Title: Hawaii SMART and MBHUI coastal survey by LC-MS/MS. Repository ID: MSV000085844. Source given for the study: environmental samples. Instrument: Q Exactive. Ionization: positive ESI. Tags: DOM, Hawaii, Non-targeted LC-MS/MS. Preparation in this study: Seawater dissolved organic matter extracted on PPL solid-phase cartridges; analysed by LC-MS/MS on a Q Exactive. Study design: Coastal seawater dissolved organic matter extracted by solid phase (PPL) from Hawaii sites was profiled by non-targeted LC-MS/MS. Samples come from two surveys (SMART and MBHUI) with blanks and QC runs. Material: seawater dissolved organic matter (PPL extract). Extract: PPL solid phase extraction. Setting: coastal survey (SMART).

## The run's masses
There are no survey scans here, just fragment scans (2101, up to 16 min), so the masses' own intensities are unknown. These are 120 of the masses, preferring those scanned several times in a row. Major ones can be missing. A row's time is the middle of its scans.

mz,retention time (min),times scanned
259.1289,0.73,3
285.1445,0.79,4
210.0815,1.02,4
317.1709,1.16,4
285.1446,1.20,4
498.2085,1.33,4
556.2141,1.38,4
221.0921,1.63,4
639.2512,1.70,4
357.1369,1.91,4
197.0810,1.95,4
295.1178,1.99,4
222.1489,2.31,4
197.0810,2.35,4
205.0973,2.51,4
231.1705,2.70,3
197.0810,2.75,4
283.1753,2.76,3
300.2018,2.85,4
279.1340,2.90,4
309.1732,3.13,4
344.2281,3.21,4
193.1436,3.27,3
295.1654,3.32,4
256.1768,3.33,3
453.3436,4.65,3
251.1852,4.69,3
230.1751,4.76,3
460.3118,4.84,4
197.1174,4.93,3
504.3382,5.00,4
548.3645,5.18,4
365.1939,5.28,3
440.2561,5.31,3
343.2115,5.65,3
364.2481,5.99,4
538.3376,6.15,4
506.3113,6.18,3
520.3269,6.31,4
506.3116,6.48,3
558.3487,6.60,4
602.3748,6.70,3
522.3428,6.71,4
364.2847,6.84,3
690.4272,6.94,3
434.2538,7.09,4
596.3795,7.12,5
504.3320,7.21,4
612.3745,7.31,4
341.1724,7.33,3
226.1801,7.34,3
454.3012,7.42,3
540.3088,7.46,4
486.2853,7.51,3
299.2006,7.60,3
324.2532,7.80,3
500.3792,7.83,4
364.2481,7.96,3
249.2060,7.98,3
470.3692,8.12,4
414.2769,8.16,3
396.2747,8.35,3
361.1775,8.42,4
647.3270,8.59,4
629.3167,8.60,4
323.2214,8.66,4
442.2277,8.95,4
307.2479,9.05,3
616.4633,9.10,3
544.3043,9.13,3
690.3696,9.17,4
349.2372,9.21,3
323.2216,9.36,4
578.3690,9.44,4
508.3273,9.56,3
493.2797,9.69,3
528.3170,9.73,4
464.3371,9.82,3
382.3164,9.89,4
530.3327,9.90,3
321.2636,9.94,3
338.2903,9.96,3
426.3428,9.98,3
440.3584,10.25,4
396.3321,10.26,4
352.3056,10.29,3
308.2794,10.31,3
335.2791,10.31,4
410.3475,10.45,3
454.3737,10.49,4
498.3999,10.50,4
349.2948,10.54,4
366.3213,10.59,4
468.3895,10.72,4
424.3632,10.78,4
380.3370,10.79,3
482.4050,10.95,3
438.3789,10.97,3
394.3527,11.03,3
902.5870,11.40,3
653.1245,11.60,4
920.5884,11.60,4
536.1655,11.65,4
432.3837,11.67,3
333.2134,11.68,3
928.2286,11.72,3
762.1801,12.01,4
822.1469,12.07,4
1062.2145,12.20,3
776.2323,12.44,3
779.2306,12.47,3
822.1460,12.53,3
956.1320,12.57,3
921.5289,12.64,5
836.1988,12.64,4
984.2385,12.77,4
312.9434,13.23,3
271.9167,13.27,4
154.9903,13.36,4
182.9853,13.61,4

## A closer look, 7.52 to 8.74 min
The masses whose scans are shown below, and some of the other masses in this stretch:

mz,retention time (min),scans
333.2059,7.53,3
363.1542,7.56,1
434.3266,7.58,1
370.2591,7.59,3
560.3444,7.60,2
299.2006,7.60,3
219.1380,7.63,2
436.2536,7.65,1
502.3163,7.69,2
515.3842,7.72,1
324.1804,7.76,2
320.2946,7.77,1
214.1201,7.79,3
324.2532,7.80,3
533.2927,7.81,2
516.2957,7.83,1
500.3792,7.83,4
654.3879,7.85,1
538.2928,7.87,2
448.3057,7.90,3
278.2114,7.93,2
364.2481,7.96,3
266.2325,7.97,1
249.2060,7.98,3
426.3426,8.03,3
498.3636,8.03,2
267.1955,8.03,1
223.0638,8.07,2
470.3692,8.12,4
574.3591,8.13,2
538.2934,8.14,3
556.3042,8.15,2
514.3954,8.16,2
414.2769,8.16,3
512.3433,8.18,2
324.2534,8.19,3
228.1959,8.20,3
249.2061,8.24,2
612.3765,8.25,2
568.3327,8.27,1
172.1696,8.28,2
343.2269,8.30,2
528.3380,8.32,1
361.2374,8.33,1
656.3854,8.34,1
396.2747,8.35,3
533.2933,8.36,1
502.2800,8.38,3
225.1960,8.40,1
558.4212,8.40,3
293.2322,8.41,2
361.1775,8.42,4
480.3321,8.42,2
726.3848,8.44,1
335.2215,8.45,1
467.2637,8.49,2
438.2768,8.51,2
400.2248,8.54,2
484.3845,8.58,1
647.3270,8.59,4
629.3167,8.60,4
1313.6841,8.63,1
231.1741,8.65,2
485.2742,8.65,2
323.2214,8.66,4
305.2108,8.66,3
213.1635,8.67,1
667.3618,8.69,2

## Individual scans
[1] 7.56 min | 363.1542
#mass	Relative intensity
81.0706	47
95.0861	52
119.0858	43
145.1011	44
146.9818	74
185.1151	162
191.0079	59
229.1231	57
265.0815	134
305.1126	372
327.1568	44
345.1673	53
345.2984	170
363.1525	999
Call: Fragments with one fitting formula: 145.1011 C11H13+, 119.0858 C9H11+, 95.0861 C7H11+.

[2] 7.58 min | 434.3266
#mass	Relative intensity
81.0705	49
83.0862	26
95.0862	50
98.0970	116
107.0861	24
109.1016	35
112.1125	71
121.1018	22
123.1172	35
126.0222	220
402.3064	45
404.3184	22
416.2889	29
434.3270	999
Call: Composition C26H44NO4+; not identified further.
Peak assignments: 81.0705 C6H9+; 83.0862 C6H11+; 95.0862 C7H11+; 98.0970 C6H12N+; 107.0861 C8H11+; 109.1016 C8H13+; 112.1125 C7H14N+; 121.1018 C9H13+; 123.1172 C9H15+; 434.3270 precursor

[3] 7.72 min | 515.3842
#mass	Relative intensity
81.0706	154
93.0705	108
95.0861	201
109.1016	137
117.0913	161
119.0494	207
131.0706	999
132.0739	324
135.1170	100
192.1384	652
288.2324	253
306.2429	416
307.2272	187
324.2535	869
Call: Candidate ion formulas, none certain: C31H51N2O4+ 0.70. Under C31H51N2O4+: assigned ions: 324.2535 C19H34NO3+, 307.2272 C19H31O3+, 306.2429 C19H32NO2+, 288.2324 C19H30NO+, 192.1384 C12H18NO+, 135.1170 C10H15+, 131.0706 C6H11O3+, 119.0494 C8H7O+, 117.0913 C6H13O2+, 109.1016 C8H13+, 95.0861 C7H11+, 93.0705 C7H9+, 81.0706 C6H9+.

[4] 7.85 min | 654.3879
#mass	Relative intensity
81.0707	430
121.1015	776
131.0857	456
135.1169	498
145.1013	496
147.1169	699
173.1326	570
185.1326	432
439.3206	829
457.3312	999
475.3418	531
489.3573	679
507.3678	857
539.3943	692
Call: Fragments with one fitting formula: 173.1326 C13H17+, 147.1169 C11H15+, 145.1013 C11H13+, 135.1169 C10H15+, 131.0857 C10H11+, 121.1015 C9H13+.

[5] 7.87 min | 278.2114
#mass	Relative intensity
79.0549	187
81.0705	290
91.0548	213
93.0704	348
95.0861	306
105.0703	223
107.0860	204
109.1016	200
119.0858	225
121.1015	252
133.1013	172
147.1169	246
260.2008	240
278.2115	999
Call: Composition C17H28NO2+; not identified further.
Peak assignments: 79.0549 C6H7+; 81.0705 C6H9+; 91.0548 C7H7+; 93.0704 C7H9+; 95.0861 C7H11+; 105.0703 C8H9+; 107.0860 C8H11+; 109.1016 C8H13+; 119.0858 C9H11+; 121.1015 C9H13+; 133.1013 C10H13+; 147.1169 C11H15+; 260.2008 C17H26NO+ (H2O lost); 278.2115 precursor

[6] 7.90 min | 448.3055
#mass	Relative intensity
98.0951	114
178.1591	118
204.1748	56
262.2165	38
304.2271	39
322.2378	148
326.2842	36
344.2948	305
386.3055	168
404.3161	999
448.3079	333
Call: Composition C26H42NO5+; not identified further.
Peak assignments: 178.1591 C12H20N+; 204.1748 C14H22N+; 322.2378 C19H32NO3+; 344.2948 C23H38NO+; 386.3055 C25H40NO2+ (CH2O3 lost); 404.3161 C25H42NO3+ (CO2 lost); 448.3079 precursor

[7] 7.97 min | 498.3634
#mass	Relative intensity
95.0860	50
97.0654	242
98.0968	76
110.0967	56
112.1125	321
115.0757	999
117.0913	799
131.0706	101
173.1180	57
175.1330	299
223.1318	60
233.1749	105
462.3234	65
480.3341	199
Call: Composition C24H52NO9+; not identified further.
Peak assignments: 95.0860 C7H11+; 97.0654 C6H9O+; 115.0757 C6H11O2+; 117.0913 C6H13O2+; 131.0706 C6H11O3+; 173.1180 C9H17O3+; 175.1330 C9H19O3+; 233.1749 C12H25O4+

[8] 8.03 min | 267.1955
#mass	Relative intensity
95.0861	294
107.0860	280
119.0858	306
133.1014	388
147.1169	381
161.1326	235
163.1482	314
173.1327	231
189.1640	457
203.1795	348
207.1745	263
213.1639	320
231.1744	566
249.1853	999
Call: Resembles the [M+H-H2O]+ spectrum of 12,15-dihydroxy-7-methyl-8-oxabicyclo[11.3.0]hexadeca-2,10-dien-9-one (CC1CCCC=CC2CC(O)CC2C(O)C=CC(=O)O1, m/z 263.1642); the precursor differs by +H4. That gives C16H27O3+. The scaffold is a hypothesis.
Peak assignments: 95.0861 C7H11+; 107.0860 C8H11+; 119.0858 C9H11+; 133.1014 C10H13+; 147.1169 C11H15+; 161.1326 C12H17+; 163.1482 C12H19+; 173.1327 C13H17+; 189.1640 C14H21+ (C2H6O3 lost); 203.1795 C15H23+ (CH2O2 + H2O lost); 207.1745 C14H23O+ (C2H4O2 lost); 213.1639 C16H21+ (3 H2O lost); 231.1744 C16H23O+ (2 H2O lost); 249.1853 C16H25O2+ (H2O lost)

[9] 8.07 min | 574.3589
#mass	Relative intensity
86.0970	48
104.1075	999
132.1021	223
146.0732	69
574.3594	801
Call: C29H52NO10+ fits the precursor's mass; [M+H]+ of C29H51NO10. Structure not assigned.
Peak assignments: 86.0970 C5H12N+; 104.1075 C5H14NO+; 132.1021 C6H14NO2+; 574.3594 precursor

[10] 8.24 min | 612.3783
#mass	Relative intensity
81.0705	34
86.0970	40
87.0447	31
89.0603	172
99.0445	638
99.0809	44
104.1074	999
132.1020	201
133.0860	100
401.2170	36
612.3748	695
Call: Fragments with one fitting formula: 133.0860 C6H13O3+, 132.1020 C6H14NO2+, 104.1074 C5H14NO+, 99.0445 C5H7O2+, 89.0603 C4H9O2+.

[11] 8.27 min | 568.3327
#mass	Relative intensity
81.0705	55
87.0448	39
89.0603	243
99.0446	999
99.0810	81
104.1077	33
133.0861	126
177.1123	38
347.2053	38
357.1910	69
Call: C26H50NO12+; most likely C26H46O12 as [M+NH4]+. No structure assigned.
Peak assignments: 81.0705 C6H9+; 89.0603 C4H9O2+; 99.0446 C5H7O2+; 99.0810 C6H11O+; 133.0861 C6H13O3+

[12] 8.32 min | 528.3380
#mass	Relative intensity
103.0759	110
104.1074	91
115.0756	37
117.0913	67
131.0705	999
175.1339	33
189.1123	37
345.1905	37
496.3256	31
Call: C24H50NO11+; most likely C24H46O11 as [M+NH4]+. No structure assigned.
Peak assignments: 103.0759 C5H11O2+; 117.0913 C6H13O2+; 131.0705 C6H11O3+

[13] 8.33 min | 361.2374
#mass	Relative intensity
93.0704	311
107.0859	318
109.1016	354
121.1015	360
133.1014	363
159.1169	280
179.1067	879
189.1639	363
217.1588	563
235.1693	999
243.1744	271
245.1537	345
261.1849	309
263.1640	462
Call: Composition C22H33O4+; not identified further.
Peak assignments: 93.0704 C7H9+; 107.0859 C8H11+; 109.1016 C8H13+; 121.1015 C9H13+; 133.1014 C10H13+; 159.1169 C12H15+; 179.1067 C11H15O2+; 189.1639 C14H21+; 217.1588 C15H21O+; 235.1693 C15H23O2+; 243.1744 C17H23O+; 245.1537 C16H21O2+; 261.1849 C17H25O2+; 263.1640 C16H23O3+ (C6H10O lost)

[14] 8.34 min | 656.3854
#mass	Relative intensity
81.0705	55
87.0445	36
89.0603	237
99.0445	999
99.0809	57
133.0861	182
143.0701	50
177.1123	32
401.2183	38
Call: C30H58NO14+; most likely C30H54O14 as [M+NH4]+. No structure assigned.
Peak assignments: 81.0705 C6H9+; 89.0603 C4H9O2+; 99.0445 C5H7O2+; 99.0809 C6H11O+; 133.0861 C6H13O3+; 143.0701 C7H11O3+

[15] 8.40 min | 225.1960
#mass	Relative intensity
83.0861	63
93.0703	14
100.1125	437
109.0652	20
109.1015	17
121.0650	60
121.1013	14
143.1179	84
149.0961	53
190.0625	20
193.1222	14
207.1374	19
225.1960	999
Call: C13H24N2O, seen as [M+H]+; assigned to Dicyclohexylurea, O=C(NC1CCCCC1)NC1CCCCC1.
Chance of each structure for C13H24N2O [M+H]+: Dicyclohexylurea, O=C(NC1CCCCC1)NC1CCCCC1, p=91%; not listed, p=9%
Peak assignments: 83.0861 C6H11+ (piece *C1CCCCC1); 100.1125 C6H14N+ (piece *NC1CCCCC1); 109.0652 C7H9O+; 121.0650 C8H9O+; 143.1179 C7H15N2O+ (piece *NC(=O)NC1CCCCC1); 225.1960 precursor

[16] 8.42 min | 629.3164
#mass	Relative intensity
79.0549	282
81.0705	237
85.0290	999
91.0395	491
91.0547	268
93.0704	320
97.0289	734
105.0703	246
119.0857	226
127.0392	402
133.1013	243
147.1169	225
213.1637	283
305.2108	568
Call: Tentative composition C31H49O13+.
Peak assignments: 79.0549 C6H7+; 81.0705 C6H9+; 85.0290 C4H5O2+; 91.0395 C3H7O3+; 91.0547 C7H7+; 93.0704 C7H9+; 97.0289 C5H5O2+; 105.0703 C8H9+; 119.0857 C9H11+; 127.0392 C6H7O3+; 133.1013 C10H13+; 147.1169 C11H15+; 213.1637 C16H21+

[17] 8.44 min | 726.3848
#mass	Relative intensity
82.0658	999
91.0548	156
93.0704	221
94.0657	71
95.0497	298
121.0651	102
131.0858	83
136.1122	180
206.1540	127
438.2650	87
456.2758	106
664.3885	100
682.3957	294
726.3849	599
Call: Losses from the precursor: CO2 to 682.3957. Candidate ion formulas, none certain: C40H56NO11+ 0.62. If right, neutral C40H55NO11, [M+H]+. Under C40H56NO11+: assigned product ions: 682.3957 C39H56NO9+, 456.2758 C27H38NO5+, 438.2650 C27H36NO4+, 206.1540 C13H20NO+, 136.1122 C9H14N+, 131.0858 C10H11+, 121.0651 C8H9O+, 95.0497 C6H7O+, 94.0657 C6H8N+, 93.0704 C7H9+, 91.0548 C7H7+, 82.0658 C5H8N+.

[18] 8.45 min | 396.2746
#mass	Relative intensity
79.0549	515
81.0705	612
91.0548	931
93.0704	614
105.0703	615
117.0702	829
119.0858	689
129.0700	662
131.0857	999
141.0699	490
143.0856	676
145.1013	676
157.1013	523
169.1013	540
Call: C22H38NO5+; most likely C22H34O5 as [M+NH4]+. No structure assigned.
Peak assignments: 79.0549 C6H7+; 81.0705 C6H9+; 91.0548 C7H7+; 93.0704 C7H9+; 105.0703 C8H9+; 117.0702 C9H9+; 119.0858 C9H11+; 129.0700 C10H9+; 131.0857 C10H11+; 141.0699 C11H9+; 143.0856 C11H11+; 145.1013 C11H13+; 157.1013 C12H13+; 169.1013 C13H13+

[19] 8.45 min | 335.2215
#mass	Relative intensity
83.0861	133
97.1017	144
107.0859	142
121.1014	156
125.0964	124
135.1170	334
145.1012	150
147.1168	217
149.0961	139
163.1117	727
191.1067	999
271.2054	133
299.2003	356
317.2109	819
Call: Composition C20H31O4+; not identified further.
Peak assignments: 83.0861 C6H11+; 97.1017 C7H13+; 107.0859 C8H11+; 121.1014 C9H13+; 125.0964 C8H13O+; 135.1170 C10H15+; 145.1012 C11H13+; 147.1168 C11H15+; 149.0961 C10H13O+; 163.1117 C11H15O+; 191.1067 C12H15O2+; 271.2054 C19H27O+ (CH2O2 + H2O lost)

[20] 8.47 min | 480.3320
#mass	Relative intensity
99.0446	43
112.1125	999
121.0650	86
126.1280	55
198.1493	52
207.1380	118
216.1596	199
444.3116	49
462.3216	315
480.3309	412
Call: Composition C27H46NO6+; not identified further.
Peak assignments: 99.0446 C5H7O2+; 112.1125 C7H14N+; 121.0650 C8H9O+; 126.1280 C8H16N+; 198.1493 C11H20NO2+; 207.1380 C13H19O2+; 216.1596 C11H22NO3+; 444.3116 C27H42NO4+ (2 H2O lost); 462.3216 C27H44NO5+ (H2O lost); 480.3309 precursor

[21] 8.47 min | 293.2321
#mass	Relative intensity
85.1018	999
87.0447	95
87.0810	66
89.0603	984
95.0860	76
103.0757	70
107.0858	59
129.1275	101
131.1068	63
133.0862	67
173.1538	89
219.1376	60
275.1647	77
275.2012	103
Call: C15H33O5+; most likely C15H32O5 as [M+H]+. No structure assigned. Class: Organooxygen compounds.
Peak assignments: 85.1018 C6H13+; 87.0447 C4H7O2+; 87.0810 C5H11O+; 89.0603 C4H9O2+; 95.0860 C7H11+; 103.0757 C5H11O2+; 107.0858 C8H11+; 129.1275 C8H17O+; 131.1068 C7H15O2+; 133.0862 C6H13O3+; 173.1538 C10H21O2+

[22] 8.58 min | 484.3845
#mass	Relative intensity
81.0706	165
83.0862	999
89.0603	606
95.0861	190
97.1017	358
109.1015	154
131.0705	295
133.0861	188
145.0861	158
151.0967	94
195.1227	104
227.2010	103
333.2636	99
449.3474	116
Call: C24H54NO8+; most likely C24H50O8 as [M+NH4]+. No structure assigned.
Chance of each structure for C24H50O8 [M+NH4]+: OCCCCCCCCCCCCOCCOCCOCCOCCOCCOCCO, p=37%; CCCCCCCCCCC(O)COCCOCCOCCOCCOCCOCCO, p=4%; not listed, p=59%
Peak assignments: 81.0706 C6H9+; 83.0862 C6H11+; 89.0603 C4H9O2+; 95.0861 C7H11+; 97.1017 C7H13+; 109.1015 C8H13+; 131.0705 C6H11O3+; 133.0861 C6H13O3+; 145.0861 C7H13O3+; 151.0967 C6H15O4+; 195.1227 C8H19O5+; 227.2010 C14H27O2+; 449.3474 C24H49O7+ (H2O + NH3 lost)

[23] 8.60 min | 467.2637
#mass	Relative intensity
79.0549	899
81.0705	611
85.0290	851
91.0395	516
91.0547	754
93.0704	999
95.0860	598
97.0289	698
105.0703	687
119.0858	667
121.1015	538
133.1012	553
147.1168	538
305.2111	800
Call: Probably MGMG 16:4, C25H40O9, as [M+H-H2O]+.
Peak assignments: 79.0549 C6H7+; 81.0705 C6H9+; 85.0290 C4H5O2+; 91.0395 C3H7O3+; 91.0547 C7H7+; 93.0704 C7H9+; 95.0860 C7H11+; 97.0289 C5H5O2+; 105.0703 C8H9+; 119.0858 C9H11+; 121.1015 C9H13+; 133.1012 C10H13+; 147.1168 C11H15+; 305.2111 C19H29O3+

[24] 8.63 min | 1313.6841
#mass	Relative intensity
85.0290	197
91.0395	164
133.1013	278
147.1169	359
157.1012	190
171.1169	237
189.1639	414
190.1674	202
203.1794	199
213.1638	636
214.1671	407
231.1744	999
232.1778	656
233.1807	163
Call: Fragments with one fitting formula: 171.1169 C13H15+, 157.1012 C12H13+, 147.1169 C11H15+, 133.1013 C10H13+, 91.0395 C3H7O3+, 85.0290 C4H5O2+.

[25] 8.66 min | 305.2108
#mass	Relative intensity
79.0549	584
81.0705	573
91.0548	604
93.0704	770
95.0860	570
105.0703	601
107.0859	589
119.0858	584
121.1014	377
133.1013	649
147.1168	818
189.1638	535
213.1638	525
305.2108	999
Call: Composition C19H29O3+; not identified further.
Peak assignments: 79.0549 C6H7+; 81.0705 C6H9+; 91.0548 C7H7+; 93.0704 C7H9+; 95.0860 C7H11+; 105.0703 C8H9+; 107.0859 C8H11+; 119.0858 C9H11+; 121.1014 C9H13+; 133.1013 C10H13+; 147.1168 C11H15+; 189.1638 C14H21+; 213.1638 C16H21+ (C3H8O3 lost); 305.2108 precursor

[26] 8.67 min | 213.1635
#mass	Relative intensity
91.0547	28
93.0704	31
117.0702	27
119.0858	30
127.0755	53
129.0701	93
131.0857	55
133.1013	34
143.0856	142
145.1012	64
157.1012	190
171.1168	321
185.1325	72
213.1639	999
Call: Composition C16H21+; not identified further.
Peak assignments: 91.0547 C7H7+; 93.0704 C7H9+; 117.0702 C9H9+ (C7H12 lost); 119.0858 C9H11+ (C7H10 lost); 129.0701 C10H9+ (C6H12 lost); 131.0857 C10H11+ (C6H10 lost); 133.1013 C10H13+ (C6H8 lost); 143.0856 C11H11+ (C5H10 lost); 145.1012 C11H13+ (C5H8 lost); 157.1012 C12H13+ (C4H8 lost); 171.1168 C13H15+ (C3H6 lost); 185.1325 C14H17+ (C2H4 lost); 213.1639 precursor

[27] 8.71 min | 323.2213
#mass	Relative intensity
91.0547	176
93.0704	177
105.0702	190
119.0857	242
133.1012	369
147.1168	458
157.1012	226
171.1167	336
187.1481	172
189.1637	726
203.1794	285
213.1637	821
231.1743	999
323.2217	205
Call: Composition C19H31O4+; not identified further.
Peak assignments: 91.0547 C7H7+; 93.0704 C7H9+; 105.0702 C8H9+; 119.0857 C9H11+; 133.1012 C10H13+; 147.1168 C11H15+; 157.1012 C12H13+; 171.1167 C13H15+; 187.1481 C14H19+; 189.1637 C14H21+; 203.1794 C15H23+; 213.1637 C16H21+; 231.1743 C16H23O+ (C3H8O3 lost); 323.2217 precursor

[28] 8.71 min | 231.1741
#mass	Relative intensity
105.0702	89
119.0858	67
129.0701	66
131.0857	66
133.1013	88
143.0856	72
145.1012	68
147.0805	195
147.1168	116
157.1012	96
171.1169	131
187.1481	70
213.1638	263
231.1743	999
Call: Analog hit: 5-hydroxyculmorin | CC1(C)C(O)CCC2(C)C3C(O)CC2(C)C(O)C31 | [M+H-2H2O]+ | delta +12.0000 | +C. That gives C16H23O+. The scaffold is a hypothesis.
Peak assignments: 105.0702 C8H9+; 119.0858 C9H11+; 129.0701 C10H9+; 131.0857 C10H11+; 133.1013 C10H13+ (C6H10O lost); 143.0856 C11H11+ (C5H12O lost); 145.1012 C11H13+ (C5H10O lost); 147.0805 C10H11O+ (C6H12 lost); 147.1168 C11H15+ (C5H8O lost); 157.1012 C12H13+ (C4H10O lost); 171.1169 C13H15+ (C3H8O lost); 187.1481 C14H19+ (C2H4O lost); 213.1638 C16H21+ (H2O lost); 231.1743 precursor

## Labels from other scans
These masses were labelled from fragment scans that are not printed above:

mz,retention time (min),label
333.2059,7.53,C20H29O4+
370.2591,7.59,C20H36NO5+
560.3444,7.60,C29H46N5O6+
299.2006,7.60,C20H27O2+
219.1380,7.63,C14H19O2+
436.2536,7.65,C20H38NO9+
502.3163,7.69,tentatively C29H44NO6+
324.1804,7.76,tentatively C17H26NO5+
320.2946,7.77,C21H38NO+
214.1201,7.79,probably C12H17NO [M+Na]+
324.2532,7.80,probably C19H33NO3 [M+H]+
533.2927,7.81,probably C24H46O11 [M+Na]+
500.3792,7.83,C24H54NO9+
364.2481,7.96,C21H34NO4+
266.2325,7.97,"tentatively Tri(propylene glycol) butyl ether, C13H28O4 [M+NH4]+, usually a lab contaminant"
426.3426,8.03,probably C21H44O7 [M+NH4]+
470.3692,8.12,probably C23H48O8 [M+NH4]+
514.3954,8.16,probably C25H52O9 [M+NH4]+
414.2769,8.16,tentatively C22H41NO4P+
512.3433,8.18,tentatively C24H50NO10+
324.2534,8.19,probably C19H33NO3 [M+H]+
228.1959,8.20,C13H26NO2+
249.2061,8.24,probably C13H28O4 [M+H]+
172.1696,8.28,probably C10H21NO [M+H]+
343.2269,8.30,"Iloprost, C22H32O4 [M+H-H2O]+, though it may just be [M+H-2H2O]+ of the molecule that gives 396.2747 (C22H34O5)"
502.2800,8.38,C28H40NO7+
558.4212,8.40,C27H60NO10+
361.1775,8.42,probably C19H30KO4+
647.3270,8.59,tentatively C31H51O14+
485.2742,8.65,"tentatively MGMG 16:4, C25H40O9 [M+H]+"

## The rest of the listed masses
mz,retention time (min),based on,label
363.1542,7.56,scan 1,unknown
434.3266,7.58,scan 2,C26H44NO4+
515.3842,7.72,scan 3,unknown
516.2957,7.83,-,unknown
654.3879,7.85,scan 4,unknown
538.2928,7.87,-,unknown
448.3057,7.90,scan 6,C26H42NO5+
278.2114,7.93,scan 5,C17H28NO2+
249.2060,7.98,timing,"probably [M+H]+ of the molecule that gives 266.2325 (tentatively Tri(propylene glycol) butyl ether), usually a lab contaminant"
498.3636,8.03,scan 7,C24H52NO9+
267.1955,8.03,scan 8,C16H27O3+
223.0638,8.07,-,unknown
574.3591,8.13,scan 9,probably C29H51NO10 [M+H]+
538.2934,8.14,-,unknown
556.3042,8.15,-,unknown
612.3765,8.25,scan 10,unknown
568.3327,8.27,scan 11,probably C26H46O12 [M+NH4]+
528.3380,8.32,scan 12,probably C24H46O11 [M+NH4]+
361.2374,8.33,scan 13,C22H33O4+
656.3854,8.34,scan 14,probably C30H54O14 [M+NH4]+
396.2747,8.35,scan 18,probably C22H34O5 [M+NH4]+
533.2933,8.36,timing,probably [M+Na]+ of the molecule that gives 528.3380 (C24H46O11)
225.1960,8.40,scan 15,"Dicyclohexylurea, C13H24N2O [M+H]+, usually a lab contaminant"
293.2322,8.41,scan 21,probably C15H32O5 [M+H]+
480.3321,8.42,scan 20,C27H46NO6+
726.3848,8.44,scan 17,unknown
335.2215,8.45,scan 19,C20H31O4+
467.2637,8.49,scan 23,"likely MGMG 16:4, C25H40O9 [M+H-H2O]+"
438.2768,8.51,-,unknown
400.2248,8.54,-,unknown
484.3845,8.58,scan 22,probably C24H50O8 [M+NH4]+
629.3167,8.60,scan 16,tentatively C31H49O13+
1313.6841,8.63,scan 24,unknown
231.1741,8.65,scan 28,C16H23O+
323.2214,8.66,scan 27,C19H31O4+
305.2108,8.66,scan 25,C19H29O3+
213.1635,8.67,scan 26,C16H21+
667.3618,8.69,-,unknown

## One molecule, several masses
- At 7.97 min, 2 masses probably come from one molecule, tentatively Tri(propylene glycol) butyl ether (C13H28O4), usually a lab contaminant: 266.2325 [M+NH4]+ and 249.2060 [M+H]+.
- At 8.32 min, 2 masses probably come from one molecule, C24H46O11: 528.3380 [M+NH4]+ and 533.2933 [M+Na]+.